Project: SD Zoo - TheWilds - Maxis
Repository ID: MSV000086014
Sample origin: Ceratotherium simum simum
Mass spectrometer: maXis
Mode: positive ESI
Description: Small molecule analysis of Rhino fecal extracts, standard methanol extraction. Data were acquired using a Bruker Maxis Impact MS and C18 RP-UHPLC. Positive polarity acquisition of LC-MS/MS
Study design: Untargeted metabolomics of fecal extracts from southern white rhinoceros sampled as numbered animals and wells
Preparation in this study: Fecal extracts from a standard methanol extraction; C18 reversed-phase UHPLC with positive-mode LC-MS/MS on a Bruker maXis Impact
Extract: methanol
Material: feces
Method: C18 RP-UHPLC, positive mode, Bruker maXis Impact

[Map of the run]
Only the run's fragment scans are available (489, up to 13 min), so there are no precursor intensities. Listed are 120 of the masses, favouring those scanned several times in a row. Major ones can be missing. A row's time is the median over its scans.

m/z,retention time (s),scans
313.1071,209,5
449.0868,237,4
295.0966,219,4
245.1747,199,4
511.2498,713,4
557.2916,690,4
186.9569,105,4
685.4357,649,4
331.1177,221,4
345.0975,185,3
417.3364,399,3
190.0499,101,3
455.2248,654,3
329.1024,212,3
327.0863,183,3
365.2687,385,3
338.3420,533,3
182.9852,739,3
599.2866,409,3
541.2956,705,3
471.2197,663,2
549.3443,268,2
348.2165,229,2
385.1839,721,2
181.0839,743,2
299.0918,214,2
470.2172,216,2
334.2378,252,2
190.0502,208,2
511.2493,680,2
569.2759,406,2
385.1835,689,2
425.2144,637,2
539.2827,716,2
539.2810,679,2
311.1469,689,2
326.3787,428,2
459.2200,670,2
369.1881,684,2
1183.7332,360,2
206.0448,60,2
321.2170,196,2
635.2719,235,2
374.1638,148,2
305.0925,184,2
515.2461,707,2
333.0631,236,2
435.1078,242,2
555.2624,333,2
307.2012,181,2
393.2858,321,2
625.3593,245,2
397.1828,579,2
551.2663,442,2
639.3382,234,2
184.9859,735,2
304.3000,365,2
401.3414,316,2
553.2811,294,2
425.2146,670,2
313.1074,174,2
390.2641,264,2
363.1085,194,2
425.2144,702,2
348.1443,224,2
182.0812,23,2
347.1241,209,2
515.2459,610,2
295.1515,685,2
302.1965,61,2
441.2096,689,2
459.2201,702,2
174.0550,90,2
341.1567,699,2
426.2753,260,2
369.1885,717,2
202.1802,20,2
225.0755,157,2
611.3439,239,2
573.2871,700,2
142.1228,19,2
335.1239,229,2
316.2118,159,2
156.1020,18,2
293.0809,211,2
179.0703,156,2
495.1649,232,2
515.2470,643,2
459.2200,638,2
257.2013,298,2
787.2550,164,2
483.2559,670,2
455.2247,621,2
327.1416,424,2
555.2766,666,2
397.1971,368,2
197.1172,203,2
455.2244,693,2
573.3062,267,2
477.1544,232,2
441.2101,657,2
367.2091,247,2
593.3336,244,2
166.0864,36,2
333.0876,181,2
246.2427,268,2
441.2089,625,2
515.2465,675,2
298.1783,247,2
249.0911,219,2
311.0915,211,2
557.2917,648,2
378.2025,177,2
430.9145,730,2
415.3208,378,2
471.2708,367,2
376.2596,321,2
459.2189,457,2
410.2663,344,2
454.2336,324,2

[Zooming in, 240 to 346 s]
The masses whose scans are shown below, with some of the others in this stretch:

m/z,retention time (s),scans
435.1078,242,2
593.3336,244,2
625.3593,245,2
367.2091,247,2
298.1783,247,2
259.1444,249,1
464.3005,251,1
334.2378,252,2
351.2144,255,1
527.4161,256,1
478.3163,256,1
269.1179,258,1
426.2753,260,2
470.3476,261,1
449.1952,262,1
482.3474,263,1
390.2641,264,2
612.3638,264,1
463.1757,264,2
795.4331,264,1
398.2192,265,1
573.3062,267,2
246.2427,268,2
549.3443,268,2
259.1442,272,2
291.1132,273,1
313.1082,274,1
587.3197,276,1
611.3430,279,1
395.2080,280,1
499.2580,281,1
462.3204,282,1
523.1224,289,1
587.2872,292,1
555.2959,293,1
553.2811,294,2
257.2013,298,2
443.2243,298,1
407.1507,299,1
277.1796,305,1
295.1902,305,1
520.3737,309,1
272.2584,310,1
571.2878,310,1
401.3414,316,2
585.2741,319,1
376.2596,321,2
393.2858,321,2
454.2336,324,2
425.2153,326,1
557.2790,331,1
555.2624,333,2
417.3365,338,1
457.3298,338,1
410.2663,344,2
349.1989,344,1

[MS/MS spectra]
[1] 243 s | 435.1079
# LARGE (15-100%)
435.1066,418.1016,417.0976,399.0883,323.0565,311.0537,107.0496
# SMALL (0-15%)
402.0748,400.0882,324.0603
Precursor loses H2O to 417.0976, 2 H2O to 399.0883. Fragments with one fitting formula: 107.0496 C7H7O+. No formula scored well. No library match.

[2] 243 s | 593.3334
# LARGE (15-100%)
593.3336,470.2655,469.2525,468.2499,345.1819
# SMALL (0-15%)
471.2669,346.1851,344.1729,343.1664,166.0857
Fragments: 470.2655 C26H36N3O5+, 468.2499 C26H34N3O5+, 345.1819 C19H25N2O4+, 343.1664 C19H23N2O4+. [M+H]+ of C33H44N4O6; best candidate, uncertain: Urobilinogen, CCC1=C(C)C(Cc2[nH]c(Cc3[nH]c(CC4NC(=O)C(C)=C4CC)c(C)c3CCC(=O)O)c(CCC(=O)O)c2C)NC1=O.
Ranked candidates for C33H44N4O6 [M+H]+: Urobilinogen, CCC1=C(C)C(Cc2[nH]c(Cc3[nH]c(CC4NC(=O)C(C)=C4CC)c(C)c3CCC(=O)O)c(CCC(=O)O)c2C)NC1=O: 58%; CCC=C(C)C(Cc1[nH]c(C=C2N=C(CC3NC(=O)C(C)=C3CC)C(C)=C2CCC(=O)O)c(CCC(=O)O)c1C)NC=O: 4%; CCC1=C(C)C(Cc2[nH]c(Cc3[nH]c(CC4NC(=O)C(CC)=C4C)c(C)c3CCC(=O)O)c(CCC(=O)O)c2C)NC1=O: 4%; something else: 34%

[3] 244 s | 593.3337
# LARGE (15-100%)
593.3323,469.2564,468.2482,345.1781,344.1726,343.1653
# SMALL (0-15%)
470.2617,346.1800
Assigned ions: 468.2482 C26H34N3O5+, 343.1653 C19H23N2O4+. Ion C33H45N4O6+, likely [M+H]+ of C33H44N4O6; structure open.
Ranked candidates for C33H44N4O6 [M+H]+: CCC1=C(C)C(=O)NC1CC1=NC(=Cc2[nH]c(CC3NC(=O)C(CC)C3C)c(C)c2CCC(=O)O)C(CCC(=O)O)=C1C (in silico): 12%; CCC=C(C)C(Cc1[nH]c(C=C2N=C(CC3NC(=O)C(C)=C3CC)C(C)=C2CCC(=O)O)c(CCC(=O)O)c1C)NC=O: 4%; something else: 84%

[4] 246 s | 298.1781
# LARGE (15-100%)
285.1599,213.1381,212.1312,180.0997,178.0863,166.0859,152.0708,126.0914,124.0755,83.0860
Fragments with one fitting formula: 152.0708 C8H10NO2+, 126.0914 C7H12NO+, 83.0860 C6H11+. No formula scored well. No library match.

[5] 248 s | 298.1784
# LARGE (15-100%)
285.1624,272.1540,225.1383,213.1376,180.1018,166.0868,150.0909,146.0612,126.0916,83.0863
Fragments with one fitting formula: 166.0868 C9H12NO2+, 126.0916 C7H12NO+, 83.0863 C6H11+. No formula scored well. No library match.

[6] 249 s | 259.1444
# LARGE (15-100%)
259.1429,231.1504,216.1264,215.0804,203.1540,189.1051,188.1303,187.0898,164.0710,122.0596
Precursor loses CO to 231.1504. Fragment formulas: 231.1504 C14H19N2O+, 203.1540 C13H19N2+, 164.0710 C9H10NO2+, 122.0596 C7H8NO+. Best ion formula, uncertain: C15H19N2O2+.

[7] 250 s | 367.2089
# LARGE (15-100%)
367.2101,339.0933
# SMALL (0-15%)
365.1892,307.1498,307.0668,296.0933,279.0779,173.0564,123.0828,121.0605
Best ion formula, uncertain: C18H32NaO6+. A better scan would help confirm this.

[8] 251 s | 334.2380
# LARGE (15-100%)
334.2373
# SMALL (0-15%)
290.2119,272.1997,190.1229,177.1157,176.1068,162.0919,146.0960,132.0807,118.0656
Ion C20H32NO3+, likely [M+H]+ of C20H31NO3; structure open.

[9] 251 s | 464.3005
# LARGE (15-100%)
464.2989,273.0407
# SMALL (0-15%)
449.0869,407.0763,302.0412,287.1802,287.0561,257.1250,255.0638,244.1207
Best ion formula, uncertain: C26H42NO6+.

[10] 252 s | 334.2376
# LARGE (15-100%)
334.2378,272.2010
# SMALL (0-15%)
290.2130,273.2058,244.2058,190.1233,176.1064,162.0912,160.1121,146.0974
Ion C20H32NO3+, likely [M+H]+ of C20H31NO3; structure open.

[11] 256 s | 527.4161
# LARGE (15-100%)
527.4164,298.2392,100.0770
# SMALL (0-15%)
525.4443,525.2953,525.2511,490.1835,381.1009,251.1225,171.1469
Ion formula C28H55N4O5+; adduct and structure open. A better scan would help confirm this.

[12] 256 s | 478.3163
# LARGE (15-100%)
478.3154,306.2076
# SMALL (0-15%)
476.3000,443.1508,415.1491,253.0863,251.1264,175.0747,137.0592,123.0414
Peaks explained: 306.2076 C18H28NO3+, 253.0863 C16H13O3+, 175.0747 C11H11O2+, 137.0592 C8H9O2+. Best ion formula, uncertain: C27H44NO6+.

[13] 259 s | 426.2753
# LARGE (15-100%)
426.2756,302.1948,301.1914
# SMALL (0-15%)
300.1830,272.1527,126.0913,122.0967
Fragment formulas: 301.1914 C18H25N2O2+, 126.0913 C7H12NO+, 122.0967 C8H12N+. Best ion formula, uncertain: C25H36N3O3+.

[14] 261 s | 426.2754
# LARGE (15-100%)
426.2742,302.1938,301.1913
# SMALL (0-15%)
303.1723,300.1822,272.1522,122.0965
Fragment formulas: 301.1913 C18H25N2O2+, 122.0965 C8H12N+. Best ion formula, uncertain: C25H36N3O3+.

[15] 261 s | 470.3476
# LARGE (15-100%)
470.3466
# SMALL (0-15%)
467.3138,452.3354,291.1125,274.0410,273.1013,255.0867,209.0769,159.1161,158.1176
Fragment formulas: 255.0867 C12H15O6+, 159.1161 C12H15+, 158.1176 C8H16NO2+. Best ion formula, uncertain: C26H48NO6+.

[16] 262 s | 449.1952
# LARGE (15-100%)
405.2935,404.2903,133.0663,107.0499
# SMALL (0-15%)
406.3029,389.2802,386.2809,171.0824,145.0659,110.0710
Ion formula C27H29O6+; adduct and structure open. A better scan would help confirm this. Much of the strong signal is not assigned to this ion.

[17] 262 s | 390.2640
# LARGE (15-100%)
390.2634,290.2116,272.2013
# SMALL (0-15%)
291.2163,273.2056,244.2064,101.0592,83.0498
Assigned product ions: 290.2116 C18H28NO2+, 272.2013 C18H26NO+, 244.2064 C17H26N+, 101.0592 C5H9O2+. Ion C23H36NO4+, likely [M+H]+ of C23H35NO4; structure open.

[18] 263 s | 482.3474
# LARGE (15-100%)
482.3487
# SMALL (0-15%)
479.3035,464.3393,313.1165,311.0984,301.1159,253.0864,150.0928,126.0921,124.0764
Fragments with one fitting formula: 126.0921 C7H12NO+, 124.0764 C7H10NO+. No formula scored well. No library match.

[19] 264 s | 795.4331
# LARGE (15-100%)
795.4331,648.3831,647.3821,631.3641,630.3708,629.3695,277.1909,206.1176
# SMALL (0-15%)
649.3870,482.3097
Fragments: 630.3708 C41H48N3O3+, 629.3695 C37H49N4O5+, 206.1176 C12H16NO2+. [M+H]+ of C46H58N4O8; best candidate, uncertain: O=C(CCc1ccc(O)cc1)NCCCN(CCCCN(CCCNC(=O)CCc1ccc(O)cc1)C(=O)CCc1ccc(O)cc1)C(=O)CCc1ccc(O)cc1.
Ranked candidates for C46H58N4O8 [M+H]+: O=C(CCc1ccc(O)cc1)NCCCN(CCCCN(CCCNC(=O)CCc1ccc(O)cc1)C(=O)CCc1ccc(O)cc1)C(=O)CCc1ccc(O)cc1: 53%; something else: 47%

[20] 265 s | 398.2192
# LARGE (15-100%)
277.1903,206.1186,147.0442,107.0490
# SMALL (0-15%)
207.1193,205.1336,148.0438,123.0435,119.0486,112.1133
No formula scored well. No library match.

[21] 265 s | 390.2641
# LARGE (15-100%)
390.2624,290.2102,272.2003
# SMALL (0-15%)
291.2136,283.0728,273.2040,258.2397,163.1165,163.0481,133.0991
Best ion formula, uncertain: C23H36NO4+.

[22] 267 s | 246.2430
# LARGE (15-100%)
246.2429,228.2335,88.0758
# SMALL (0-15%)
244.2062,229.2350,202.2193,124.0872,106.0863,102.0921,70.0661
Precursor loses H2O to 228.2335. Ion formula C14H32NO2+; adduct and structure open. A better scan would help confirm this.

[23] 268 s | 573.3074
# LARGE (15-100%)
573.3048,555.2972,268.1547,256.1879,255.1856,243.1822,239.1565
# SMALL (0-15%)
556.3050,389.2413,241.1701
Precursor loses H2O to 555.2972. Formula candidates: C28H46N4NaO5S+ 0.10. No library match.

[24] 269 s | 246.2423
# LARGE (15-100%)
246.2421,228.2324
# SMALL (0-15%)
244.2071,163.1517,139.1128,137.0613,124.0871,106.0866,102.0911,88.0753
Precursor loses H2O to 228.2324. Assigned product ions: 228.2324 C14H30NO+, 106.0866 C4H12NO2+, 102.0911 C5H12NO+, 88.0753 C4H10NO+. Ion formula C14H32NO2+; adduct and structure open.

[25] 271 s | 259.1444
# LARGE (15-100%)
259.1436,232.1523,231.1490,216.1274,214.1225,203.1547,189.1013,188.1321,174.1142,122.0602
Precursor loses CO to 231.1490, CH3NO to 214.1225. Fragments: 231.1490 C14H19N2O+, 203.1547 C13H19N2+, 122.0602 C7H8NO+. Best ion formula, uncertain: C15H19N2O2+.

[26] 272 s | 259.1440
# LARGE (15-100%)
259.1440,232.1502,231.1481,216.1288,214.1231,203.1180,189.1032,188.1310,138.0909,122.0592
Precursor loses CH3NO to 214.1231. Best ion formula, uncertain: C15H19N2O2+.

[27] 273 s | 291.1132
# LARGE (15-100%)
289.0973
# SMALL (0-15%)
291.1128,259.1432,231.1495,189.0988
Formula candidates: C18H15N2O2+ 0.36. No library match.

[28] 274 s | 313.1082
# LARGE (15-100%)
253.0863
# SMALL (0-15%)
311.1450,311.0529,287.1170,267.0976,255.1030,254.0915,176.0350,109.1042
Precursor loses C2H4O2 to 253.0863. Best ion formula, uncertain: C18H17O5+. A better scan would help confirm this.

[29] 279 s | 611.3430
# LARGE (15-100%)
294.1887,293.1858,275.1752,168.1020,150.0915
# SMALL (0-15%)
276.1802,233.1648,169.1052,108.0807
Best ion formula, uncertain: C33H47N4O7+. A better scan would help confirm this.

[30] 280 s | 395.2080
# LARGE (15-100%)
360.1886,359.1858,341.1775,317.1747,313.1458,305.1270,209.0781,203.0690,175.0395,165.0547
Precursor loses 3 H2O to 341.1775. Formula candidates: C22H27N4O3+ 0.62. The first would be C22H26N4O3 as [M+H]+. If C22H27N4O3+: fragments: 359.1858 C22H23N4O+, 165.0547 C9H9O3+. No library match.

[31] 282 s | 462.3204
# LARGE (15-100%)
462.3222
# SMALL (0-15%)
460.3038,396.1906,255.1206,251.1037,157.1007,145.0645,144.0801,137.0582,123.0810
Fragments with one fitting formula: 157.1007 C12H13+, 123.0810 C8H11O+. No formula scored well. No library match.

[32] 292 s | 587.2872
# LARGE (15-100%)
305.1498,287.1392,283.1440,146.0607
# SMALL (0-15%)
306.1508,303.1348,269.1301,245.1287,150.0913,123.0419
Peaks explained: 305.1498 C16H21N2O4+, 287.1392 C16H19N2O3+, 283.1440 C17H19N2O2+, 245.1287 C14H17N2O2+, 150.0913 C9H12NO+, 146.0607 C9H8NO+. Ion C33H39N4O6+, likely [M+H]+ of C33H38N4O6; structure open.
Ranked candidates for C33H38N4O6 [M+H]+: CC=C1C(=Cc2[nH]c(C=c3[nH]c(=CC4=NC(=O)C(CC)=C4C)c(C)c3CCC(=O)O)c(CCC(=O)O)c2C)N=C(O)C1C: 11%; something else: 89%

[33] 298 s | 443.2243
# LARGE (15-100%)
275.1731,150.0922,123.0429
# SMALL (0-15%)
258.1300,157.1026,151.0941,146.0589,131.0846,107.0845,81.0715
Fragments with one fitting formula: 150.0922 C9H12NO+. No formula scored well. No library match.

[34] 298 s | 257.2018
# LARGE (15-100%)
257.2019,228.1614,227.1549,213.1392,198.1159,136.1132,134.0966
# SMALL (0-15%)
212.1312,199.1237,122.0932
Assigned ions: 227.1549 C15H19N2+, 213.1392 C14H17N2+, 199.1237 C13H15N2+, 134.0966 C9H12N+. [M+H]+ of C17H24N2; a weak lead is CCC1=C(C)C(=Cc2[nH]c(C)c(CC)c2C)N=C1C or something close to it.
Ranked candidates for C17H24N2 [M+H]+: CCC1=C(C)C(=Cc2[nH]c(C)c(CC)c2C)N=C1C: 31%; CCC1=C(C)C(C)=NC1=Cc1[nH]c(C)c(CC)c1C: 14%; CCC1=C(CC)C(=Cc2[nH]cc(CC)c2CC)N=C1: 6%; CCC1=C(C)C(C)=NC1=Cc1[nH]c(C)c(C)c1CC: 4%; something else: 45%

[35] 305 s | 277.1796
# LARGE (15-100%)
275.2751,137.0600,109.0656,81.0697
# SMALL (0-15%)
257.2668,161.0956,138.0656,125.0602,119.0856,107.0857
Peaks explained: 161.0956 C11H13O+, 137.0600 C8H9O2+, 109.0656 C7H9O+, 81.0697 C6H9+. Ion formula C17H25O3+; adduct and structure open.

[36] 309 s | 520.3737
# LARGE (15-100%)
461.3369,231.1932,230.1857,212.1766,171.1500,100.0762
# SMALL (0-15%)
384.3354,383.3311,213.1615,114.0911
Fragments with one fitting formula: 171.1500 C9H19N2O+, 100.0762 C5H10NO+. Formula candidates: C29H50N3O5+ 0.17. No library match.

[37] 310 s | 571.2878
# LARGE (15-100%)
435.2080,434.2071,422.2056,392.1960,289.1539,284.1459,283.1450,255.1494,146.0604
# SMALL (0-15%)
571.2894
Peaks explained: 434.2071 C25H28N3O4+, 392.1960 C23H26N3O3+, 289.1539 C16H21N2O3+, 283.1450 C17H19N2O2+, 255.1494 C16H19N2O+, 146.0604 C9H8NO+. Best ion formula, uncertain: C33H39N4O5+.

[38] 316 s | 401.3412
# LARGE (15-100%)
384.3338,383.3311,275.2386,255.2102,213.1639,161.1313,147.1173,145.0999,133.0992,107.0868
Precursor loses H2O to 383.3311. Fragments: 383.3311 C27H43O+, 255.2102 C19H27+, 213.1639 C16H21+. Ion C27H45O2+, likely [M+H]+ of C27H44O2; structure open.

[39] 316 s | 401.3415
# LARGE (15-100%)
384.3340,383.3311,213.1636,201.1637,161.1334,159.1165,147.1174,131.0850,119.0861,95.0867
Assigned product ions: 383.3311 C27H43O+, 159.1165 C12H15+. Ion formula C27H45O2+; adduct and structure open. Class: Steroids and steroid derivatives.
Ranked candidates: 5beta-cholestane-3alpha,7alpha,12alpha,26-tetrol, CC(CO)CCCC(C)C1CCC2C3C(O)CC4CC(O)CCC4(C)C3CC(O)C12C as [M+H-2H2O]+: 49%; CC(CO)CCCC(C)C1CC(O)C2=C3CCC4CC(O)CCC4(C)C3CCC21C as [M+H-H2O]+: 4%; something else: 47%

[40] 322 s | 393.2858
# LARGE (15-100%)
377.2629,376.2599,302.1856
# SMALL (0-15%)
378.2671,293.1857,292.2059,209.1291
Precursor loses NH3 to 376.2599. Assigned product ions: 376.2599 C21H34N3O3+, 209.1291 C11H17N2O2+. [M+NH4]+ of C21H33N3O3; best candidate, uncertain: CC(C)(C)C(=O)Nc1cc(NC(=O)C(C)(C)C)cc(NC(=O)C(C)(C)C)c1.
Ranked candidates for C21H33N3O3 [M+NH4]+: CC(C)(C)C(=O)Nc1cc(NC(=O)C(C)(C)C)cc(NC(=O)C(C)(C)C)c1: 67%; N-[3,5-bis(2-methylbutanoylamino)phenyl]-2-methylbutanamide, CCC(C)C(=O)Nc1cc(NC(=O)C(C)CC)cc(NC(=O)C(C)CC)c1: 5%; something else: 28%

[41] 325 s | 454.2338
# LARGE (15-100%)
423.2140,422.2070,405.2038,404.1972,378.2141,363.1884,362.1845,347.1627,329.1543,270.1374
Precursor loses CH4O to 422.2070. Fragments: 422.2070 C24H28N3O4+, 404.1972 C24H26N3O3+, 329.1543 C23H21O2+. Best ion formula, uncertain: C25H32N3O5+.

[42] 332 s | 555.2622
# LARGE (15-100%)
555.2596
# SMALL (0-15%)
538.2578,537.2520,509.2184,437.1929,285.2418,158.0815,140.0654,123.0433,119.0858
Precursor loses H2O to 537.2520. Fragments with one fitting formula: 158.0815 C7H12NO3+, 119.0858 C9H11+. No formula scored well. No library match.

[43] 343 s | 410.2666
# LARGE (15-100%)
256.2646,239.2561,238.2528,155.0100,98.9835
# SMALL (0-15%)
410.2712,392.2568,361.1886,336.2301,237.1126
Peaks explained: 256.2646 C16H34NO+, 238.2528 C16H32N+, 155.0100 C3H8O5P+, 98.9835 H4O4P+. Probably LPE O-14:1, C19H40NO6P, as [M+H]+.

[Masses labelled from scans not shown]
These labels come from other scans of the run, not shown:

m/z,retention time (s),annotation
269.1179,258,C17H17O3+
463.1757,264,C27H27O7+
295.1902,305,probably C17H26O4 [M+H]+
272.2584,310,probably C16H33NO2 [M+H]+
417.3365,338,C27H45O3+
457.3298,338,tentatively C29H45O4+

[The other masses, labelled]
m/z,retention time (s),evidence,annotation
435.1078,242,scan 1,unlabelled
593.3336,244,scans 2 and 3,"tentatively Urobilinogen, C33H44N4O6 [M+H]+"
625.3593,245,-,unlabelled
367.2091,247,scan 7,tentatively C18H32NaO6+
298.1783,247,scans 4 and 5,unlabelled
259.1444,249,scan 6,tentatively C15H19N2O2+
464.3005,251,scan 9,tentatively C26H42NO6+
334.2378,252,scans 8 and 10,probably C20H31NO3 [M+H]+
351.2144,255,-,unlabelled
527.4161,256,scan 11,probably C28H55N4O5+
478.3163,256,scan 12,tentatively C27H44NO6+
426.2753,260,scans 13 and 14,tentatively C25H36N3O3+
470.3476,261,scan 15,tentatively C26H48NO6+
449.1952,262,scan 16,probably C27H29O6+ (the spectrum may be mixed)
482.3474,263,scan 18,unlabelled
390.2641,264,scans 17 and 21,probably C23H35NO4 [M+H]+
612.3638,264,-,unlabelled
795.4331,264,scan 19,"tentatively O=C(CCc1ccc(O)cc1)NCCCN(CCCCN(CCCNC(=O)CCc1ccc(O)cc1)C(=O)CCc1ccc(O)cc1)C(=O)CCc1ccc(O)cc1, C46H58N4O8 [M+H]+"
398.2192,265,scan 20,unlabelled
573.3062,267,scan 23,unlabelled
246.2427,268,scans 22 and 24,probably C14H32NO2+
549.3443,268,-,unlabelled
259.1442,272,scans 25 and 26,tentatively C15H19N2O2+
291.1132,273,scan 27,unlabelled
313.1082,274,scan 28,tentatively C18H17O5+
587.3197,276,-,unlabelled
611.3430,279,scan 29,tentatively C33H47N4O7+
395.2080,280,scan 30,unlabelled
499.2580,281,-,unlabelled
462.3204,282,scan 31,unlabelled
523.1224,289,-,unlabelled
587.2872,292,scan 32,probably C33H38N4O6 [M+H]+
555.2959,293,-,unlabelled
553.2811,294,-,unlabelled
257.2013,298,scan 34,"tentatively CCC1=C(C)C(=Cc2[nH]c(C)c(CC)c2C)N=C1C or an isomer, C17H24N2 [M+H]+"
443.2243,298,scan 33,unlabelled
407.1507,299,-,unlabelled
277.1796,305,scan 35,C17H25O3+
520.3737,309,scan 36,unlabelled
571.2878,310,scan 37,tentatively C33H39N4O5+
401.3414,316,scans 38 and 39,probably C27H44O2 [M+H]+
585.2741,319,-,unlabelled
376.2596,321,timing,"probably [M+H]+ of the molecule that gives 393.2858 (C21H33N3O3), usually a lab contaminant"
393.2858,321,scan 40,"tentatively CC(C)(C)C(=O)Nc1cc(NC(=O)C(C)(C)C)cc(NC(=O)C(C)(C)C)c1, C21H33N3O3 [M+NH4]+, usually a lab contaminant"
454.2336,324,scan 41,tentatively C25H32N3O5+
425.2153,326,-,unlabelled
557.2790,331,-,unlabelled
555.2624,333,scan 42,unlabelled
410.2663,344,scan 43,"likely LPE O-14:1, C19H40NO6P [M+H]+"
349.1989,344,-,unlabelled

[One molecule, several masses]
- At 321 s, 2 masses probably come from one molecule, tentatively CC(C)(C)C(=O)Nc1cc(NC(=O)C(C)(C)C)cc(NC(=O)C(C)(C)C)c1 (C21H33N3O3), usually a lab contaminant: 393.2858 [M+NH4]+ and 376.2596 [M+H]+.